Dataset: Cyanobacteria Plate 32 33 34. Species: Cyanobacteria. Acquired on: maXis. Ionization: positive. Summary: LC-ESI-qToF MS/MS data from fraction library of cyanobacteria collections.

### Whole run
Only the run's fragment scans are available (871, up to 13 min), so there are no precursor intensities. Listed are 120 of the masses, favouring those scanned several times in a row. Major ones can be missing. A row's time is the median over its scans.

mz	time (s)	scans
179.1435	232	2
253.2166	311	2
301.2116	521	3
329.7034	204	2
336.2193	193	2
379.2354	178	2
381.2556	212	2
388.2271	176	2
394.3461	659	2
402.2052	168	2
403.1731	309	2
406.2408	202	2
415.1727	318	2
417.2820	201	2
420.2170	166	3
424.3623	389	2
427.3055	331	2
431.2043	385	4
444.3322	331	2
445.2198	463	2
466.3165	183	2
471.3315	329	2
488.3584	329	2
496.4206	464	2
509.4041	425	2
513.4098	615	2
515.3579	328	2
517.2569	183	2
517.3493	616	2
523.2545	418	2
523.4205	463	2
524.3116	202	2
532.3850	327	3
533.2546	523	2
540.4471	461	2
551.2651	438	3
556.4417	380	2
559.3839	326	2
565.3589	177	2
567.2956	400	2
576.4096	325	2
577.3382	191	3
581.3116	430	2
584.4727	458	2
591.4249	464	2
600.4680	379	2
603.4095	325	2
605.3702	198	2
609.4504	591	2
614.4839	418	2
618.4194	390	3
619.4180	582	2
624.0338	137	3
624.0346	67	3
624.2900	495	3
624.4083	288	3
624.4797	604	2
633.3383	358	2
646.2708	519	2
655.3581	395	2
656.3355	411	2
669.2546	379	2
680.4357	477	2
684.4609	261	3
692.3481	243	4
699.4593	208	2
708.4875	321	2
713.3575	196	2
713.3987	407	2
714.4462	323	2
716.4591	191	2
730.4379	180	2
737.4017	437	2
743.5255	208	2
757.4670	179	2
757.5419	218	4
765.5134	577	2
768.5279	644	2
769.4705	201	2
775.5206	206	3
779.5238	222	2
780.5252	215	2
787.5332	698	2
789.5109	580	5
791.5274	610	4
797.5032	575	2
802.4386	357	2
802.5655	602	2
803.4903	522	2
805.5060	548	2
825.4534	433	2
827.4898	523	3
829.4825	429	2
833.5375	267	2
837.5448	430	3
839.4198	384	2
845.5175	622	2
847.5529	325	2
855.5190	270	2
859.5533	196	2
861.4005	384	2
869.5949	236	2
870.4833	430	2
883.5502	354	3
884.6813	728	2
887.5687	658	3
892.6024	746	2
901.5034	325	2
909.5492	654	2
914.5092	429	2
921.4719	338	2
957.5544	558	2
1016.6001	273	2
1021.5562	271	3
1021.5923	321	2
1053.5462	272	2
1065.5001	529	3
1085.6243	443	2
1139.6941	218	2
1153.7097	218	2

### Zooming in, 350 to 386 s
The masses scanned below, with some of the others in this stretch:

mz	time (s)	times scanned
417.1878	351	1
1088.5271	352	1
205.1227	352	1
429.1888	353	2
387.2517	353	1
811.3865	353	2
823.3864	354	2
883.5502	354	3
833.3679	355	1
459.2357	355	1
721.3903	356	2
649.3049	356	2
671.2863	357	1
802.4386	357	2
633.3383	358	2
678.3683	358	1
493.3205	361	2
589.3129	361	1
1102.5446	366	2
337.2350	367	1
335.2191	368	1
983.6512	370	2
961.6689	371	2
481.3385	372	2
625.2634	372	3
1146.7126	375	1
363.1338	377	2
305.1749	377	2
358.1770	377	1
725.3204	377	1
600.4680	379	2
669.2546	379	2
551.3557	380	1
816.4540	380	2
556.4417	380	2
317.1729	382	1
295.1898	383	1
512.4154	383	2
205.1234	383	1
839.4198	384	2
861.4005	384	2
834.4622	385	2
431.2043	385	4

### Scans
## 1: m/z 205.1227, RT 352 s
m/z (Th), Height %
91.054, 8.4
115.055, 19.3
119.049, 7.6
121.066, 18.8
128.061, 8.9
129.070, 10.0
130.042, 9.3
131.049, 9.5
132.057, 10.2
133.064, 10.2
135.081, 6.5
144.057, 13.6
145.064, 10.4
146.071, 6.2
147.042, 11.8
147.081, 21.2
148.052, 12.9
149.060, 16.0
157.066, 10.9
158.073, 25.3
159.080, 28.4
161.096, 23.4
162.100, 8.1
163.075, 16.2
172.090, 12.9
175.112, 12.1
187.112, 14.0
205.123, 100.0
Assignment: The ion is C13H17O2+.

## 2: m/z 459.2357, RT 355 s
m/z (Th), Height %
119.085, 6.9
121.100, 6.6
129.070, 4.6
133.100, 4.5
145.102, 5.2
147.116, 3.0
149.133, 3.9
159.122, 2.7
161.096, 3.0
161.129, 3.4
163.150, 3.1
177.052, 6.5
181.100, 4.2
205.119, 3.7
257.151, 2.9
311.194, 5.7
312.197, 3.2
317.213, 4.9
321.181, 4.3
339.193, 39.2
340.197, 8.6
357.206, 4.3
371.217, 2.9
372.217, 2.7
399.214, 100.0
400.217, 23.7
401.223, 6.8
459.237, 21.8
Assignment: Assigned ions: 121.100 C9H13+, 119.085 C9H11+. C24H36NaO7+; most likely C24H36O7 as [M+Na]+. No structure assigned. Class: Prenol lipids.

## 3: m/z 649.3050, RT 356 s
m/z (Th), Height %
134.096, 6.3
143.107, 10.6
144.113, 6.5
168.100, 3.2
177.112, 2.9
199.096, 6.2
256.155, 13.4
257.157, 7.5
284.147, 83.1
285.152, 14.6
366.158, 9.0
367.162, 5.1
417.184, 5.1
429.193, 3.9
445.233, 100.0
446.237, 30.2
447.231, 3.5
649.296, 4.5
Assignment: C35H45N4O6S+; most likely C35H44N4O6S as [M+H]+. No structure assigned. Class: Carboxylic acids and derivatives.

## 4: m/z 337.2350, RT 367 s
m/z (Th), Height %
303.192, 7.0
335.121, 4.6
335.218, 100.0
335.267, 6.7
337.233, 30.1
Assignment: The ion is C18H34NaO4+.

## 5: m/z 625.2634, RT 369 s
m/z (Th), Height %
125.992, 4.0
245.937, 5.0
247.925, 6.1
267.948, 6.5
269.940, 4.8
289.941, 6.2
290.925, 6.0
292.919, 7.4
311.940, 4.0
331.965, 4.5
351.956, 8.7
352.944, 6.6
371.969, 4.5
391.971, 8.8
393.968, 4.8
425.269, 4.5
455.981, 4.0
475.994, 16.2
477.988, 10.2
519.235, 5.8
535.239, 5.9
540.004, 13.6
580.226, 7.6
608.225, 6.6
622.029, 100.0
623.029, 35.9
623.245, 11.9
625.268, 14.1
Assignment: Ion formula probably C35H37N4O7+. This scan alone may not settle the call. Much of the strong signal is not assigned to this ion.

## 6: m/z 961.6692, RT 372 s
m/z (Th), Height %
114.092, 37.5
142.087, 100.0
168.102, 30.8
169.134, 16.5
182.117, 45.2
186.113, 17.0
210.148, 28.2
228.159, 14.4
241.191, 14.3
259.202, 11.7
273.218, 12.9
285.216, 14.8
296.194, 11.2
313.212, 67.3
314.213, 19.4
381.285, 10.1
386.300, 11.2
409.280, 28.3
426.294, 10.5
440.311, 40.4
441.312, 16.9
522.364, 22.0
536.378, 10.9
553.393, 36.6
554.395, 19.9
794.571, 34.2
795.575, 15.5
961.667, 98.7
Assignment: Fragments with one fitting formula: 142.087 C7H12NO2+, 114.092 C6H12NO+.

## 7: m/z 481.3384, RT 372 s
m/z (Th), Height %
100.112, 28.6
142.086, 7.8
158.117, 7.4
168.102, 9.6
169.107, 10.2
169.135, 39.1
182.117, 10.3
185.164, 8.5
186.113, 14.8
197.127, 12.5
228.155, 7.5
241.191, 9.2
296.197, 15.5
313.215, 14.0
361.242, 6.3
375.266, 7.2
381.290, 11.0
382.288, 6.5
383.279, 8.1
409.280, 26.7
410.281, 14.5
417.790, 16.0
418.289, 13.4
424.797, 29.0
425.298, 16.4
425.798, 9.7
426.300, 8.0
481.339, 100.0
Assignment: Fragments with one fitting formula: 169.135 C9H17N2O+, 100.112 C6H14N+.

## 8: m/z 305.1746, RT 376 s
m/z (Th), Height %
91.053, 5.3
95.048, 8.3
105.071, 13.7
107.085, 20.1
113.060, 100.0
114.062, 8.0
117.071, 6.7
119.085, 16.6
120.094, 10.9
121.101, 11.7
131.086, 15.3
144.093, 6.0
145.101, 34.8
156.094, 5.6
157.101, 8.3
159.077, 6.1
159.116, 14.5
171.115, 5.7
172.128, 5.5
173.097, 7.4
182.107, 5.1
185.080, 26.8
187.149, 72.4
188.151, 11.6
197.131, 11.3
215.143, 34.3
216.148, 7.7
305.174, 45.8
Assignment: Assigned ions: 215.143 C15H19O+, 187.149 C14H19+, 185.080 C9H13O4+, 145.101 C11H13+, 113.060 C6H9O2+, 107.085 C8H11+. Ion formula probably C18H25O4+.

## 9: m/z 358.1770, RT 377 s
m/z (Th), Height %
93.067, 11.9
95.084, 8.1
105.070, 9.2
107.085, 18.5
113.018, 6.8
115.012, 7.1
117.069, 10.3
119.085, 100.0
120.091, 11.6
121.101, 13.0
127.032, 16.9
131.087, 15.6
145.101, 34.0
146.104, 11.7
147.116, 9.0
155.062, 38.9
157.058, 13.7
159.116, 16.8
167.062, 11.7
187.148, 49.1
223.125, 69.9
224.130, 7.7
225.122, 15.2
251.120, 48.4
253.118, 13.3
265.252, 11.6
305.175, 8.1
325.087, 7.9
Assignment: Fragments with one fitting formula: 159.116 C12H15+, 145.101 C11H13+, 121.101 C9H13+, 119.085 C9H11+, 107.085 C8H11+.

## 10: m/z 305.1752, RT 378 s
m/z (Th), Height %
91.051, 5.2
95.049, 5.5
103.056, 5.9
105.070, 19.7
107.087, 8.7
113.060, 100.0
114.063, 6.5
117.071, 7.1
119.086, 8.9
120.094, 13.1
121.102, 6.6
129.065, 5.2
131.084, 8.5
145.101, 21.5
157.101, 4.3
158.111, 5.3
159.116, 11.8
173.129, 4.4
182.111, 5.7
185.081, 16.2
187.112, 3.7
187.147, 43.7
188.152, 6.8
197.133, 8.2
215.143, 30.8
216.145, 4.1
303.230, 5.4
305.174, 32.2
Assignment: Assigned product ions: 215.143 C15H19O+, 187.147 C14H19+, 113.060 C6H9O2+. Ion formula probably C18H25O4+.

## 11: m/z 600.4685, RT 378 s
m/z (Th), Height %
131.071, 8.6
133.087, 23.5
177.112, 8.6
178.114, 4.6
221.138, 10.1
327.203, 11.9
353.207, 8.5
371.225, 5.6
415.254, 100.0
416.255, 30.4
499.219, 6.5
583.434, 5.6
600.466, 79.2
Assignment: Tentatively Polidocanol, CCCCCCCCCCCCOCCOCCOCCOCCOCCOCCOCCOCCOCCO or a related isomer (C30H62O10, [M+NH4]+). This scan alone may not settle the call.

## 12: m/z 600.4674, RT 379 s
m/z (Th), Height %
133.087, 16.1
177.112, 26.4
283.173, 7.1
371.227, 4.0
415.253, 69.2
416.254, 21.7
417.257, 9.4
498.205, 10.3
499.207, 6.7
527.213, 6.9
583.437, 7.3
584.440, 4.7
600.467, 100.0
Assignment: Polidocanol, CCCCCCCCCCCCOCCOCCOCCOCCOCCOCCOCCOCCOCCO or a close isomer (C30H62O10, [M+NH4]+). This scan alone may not settle the call.

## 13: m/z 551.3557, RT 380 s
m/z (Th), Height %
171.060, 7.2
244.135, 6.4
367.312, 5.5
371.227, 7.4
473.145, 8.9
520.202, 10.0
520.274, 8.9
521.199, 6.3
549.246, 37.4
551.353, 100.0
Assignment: Ion formula probably C29H52NaO8+. Another ion of the same compound would help confirm this.

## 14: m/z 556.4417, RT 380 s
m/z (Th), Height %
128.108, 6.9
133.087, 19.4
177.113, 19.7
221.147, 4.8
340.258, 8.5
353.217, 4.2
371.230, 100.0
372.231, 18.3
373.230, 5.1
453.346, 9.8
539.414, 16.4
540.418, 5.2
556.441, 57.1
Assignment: Ion formula probably C28H62NO9+. The call may need more than this one scan.
Candidates for C28H58O9 [M+NH4]+, with the chance of each: Octaethylene glycol monododecyl ether, CCCCCCCCCCCCOCCOCCOCCOCCOCCOCCOCCOCCO (0.47) | other (0.53)

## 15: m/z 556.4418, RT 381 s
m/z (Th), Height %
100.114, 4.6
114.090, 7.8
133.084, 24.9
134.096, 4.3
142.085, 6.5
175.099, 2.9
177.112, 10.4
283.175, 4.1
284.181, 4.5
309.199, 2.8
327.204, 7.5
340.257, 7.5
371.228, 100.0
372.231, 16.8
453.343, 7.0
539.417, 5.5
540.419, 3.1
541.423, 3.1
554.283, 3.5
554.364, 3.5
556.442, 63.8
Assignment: Ion formula probably C28H62NO9+. The call may need more than this one scan.
Candidates for C28H58O9 [M+NH4]+, with the chance of each: Octaethylene glycol monododecyl ether, CCCCCCCCCCCCOCCOCCOCCOCCOCCOCCOCCOCCO (0.47) | other (0.53)

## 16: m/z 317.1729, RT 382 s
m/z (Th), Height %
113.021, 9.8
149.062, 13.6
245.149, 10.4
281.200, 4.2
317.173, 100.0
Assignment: Ion formula probably C17H26NaO4+. This scan alone may not settle the call.

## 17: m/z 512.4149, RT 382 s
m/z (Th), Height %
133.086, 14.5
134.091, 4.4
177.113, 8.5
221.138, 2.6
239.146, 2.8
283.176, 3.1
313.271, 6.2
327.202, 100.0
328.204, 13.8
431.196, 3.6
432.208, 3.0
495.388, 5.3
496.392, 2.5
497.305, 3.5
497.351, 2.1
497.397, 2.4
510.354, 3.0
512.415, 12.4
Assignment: C26H58NO8+; most likely C26H54O8 as [M+NH4]+. No structure assigned. Class: Organooxygen compounds.
Candidates for C26H54O8 [M+NH4]+, with the chance of each: Dodecylheptaglycol, CCCCCCCCCCCCOCCOCCOCCOCCOCCOCCOCCO (0.18) | CCCCCCCCCCC(C)OCCOCCOCCOCCOCCOCCOCCO (in silico) (0.07) | CCCCCCCC(CCCC)OCCOCCOCCOCCOCCOCCOCCO (0.06) | other (0.69)

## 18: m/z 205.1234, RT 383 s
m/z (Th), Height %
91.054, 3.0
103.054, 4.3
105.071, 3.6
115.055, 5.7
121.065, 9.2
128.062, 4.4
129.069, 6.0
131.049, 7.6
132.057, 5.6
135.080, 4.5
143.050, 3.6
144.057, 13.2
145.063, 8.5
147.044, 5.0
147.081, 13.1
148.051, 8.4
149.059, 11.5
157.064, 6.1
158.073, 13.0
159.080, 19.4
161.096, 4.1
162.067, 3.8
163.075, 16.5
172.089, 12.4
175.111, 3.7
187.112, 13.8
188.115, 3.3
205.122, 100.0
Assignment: Peaks explained: 187.112 C13H15O+, 163.075 C10H11O2+, 159.080 C11H11O+, 149.059 C9H9O2+, 147.081 C10H11O+, 121.065 C8H9O+. The ion is C13H17O2+.

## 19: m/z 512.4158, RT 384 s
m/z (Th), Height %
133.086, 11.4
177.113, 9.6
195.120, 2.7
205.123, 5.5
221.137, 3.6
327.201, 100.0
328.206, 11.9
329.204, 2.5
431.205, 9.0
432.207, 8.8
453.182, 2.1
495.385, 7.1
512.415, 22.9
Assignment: Tentatively Dodecylheptaglycol, CCCCCCCCCCCCOCCOCCOCCOCCOCCOCCOCCO or a related isomer (C26H54O8, [M+NH4]+). This scan alone may not settle the call.

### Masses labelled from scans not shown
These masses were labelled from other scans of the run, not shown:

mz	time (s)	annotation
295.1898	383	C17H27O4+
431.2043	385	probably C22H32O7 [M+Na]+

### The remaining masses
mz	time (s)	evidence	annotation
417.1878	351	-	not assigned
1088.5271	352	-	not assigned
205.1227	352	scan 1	C13H17O2+
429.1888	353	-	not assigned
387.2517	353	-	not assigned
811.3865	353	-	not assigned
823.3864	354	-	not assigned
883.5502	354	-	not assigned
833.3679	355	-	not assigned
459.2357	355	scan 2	probably C24H36O7 [M+Na]+
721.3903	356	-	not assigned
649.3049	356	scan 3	probably C35H44N4O6S [M+H]+
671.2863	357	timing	probably [M+Na]+ of the molecule that gives 649.3049 (C35H44N4O6S)
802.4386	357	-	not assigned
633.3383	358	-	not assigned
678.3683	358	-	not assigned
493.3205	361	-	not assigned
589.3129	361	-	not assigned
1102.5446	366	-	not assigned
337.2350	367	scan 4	probably C18H34NaO4+
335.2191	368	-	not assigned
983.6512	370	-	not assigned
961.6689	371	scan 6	not assigned
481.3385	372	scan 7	not assigned
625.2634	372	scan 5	tentatively C35H37N4O7+ (the spectrum may be mixed)
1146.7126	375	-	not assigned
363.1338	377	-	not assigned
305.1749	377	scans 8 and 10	tentatively C18H25O4+
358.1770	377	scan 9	not assigned
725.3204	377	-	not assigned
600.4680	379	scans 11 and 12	likely Polidocanol or an isomer, C30H62O10 [M+NH4]+, usually a lab contaminant
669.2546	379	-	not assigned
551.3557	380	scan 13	tentatively C29H52NaO8+
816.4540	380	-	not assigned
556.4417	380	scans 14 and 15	tentatively C28H62NO9+, in a PEG-type series, so probably a contaminant
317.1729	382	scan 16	tentatively C17H26NaO4+
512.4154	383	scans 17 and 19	tentatively Dodecylheptaglycol or an isomer, C26H54O8 [M+NH4]+, usually a lab contaminant
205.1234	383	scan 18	C13H17O2+
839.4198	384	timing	probably [2M+Na]+ of the molecule that gives 431.2043 (C22H32O7)
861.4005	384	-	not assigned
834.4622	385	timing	probably [2M+NH4]+ of the molecule that gives 431.2043 (C22H32O7)

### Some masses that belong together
- At 356 s, 2 masses probably come from one molecule, C35H44N4O6S: 649.3049 [M+H]+ and 671.2863 [M+Na]+.
- At 385 s, 3 masses probably come from one molecule, C22H32O7: 431.2043 [M+Na]+, 839.4198 [2M+Na]+ and 834.4622 [2M+NH4]+.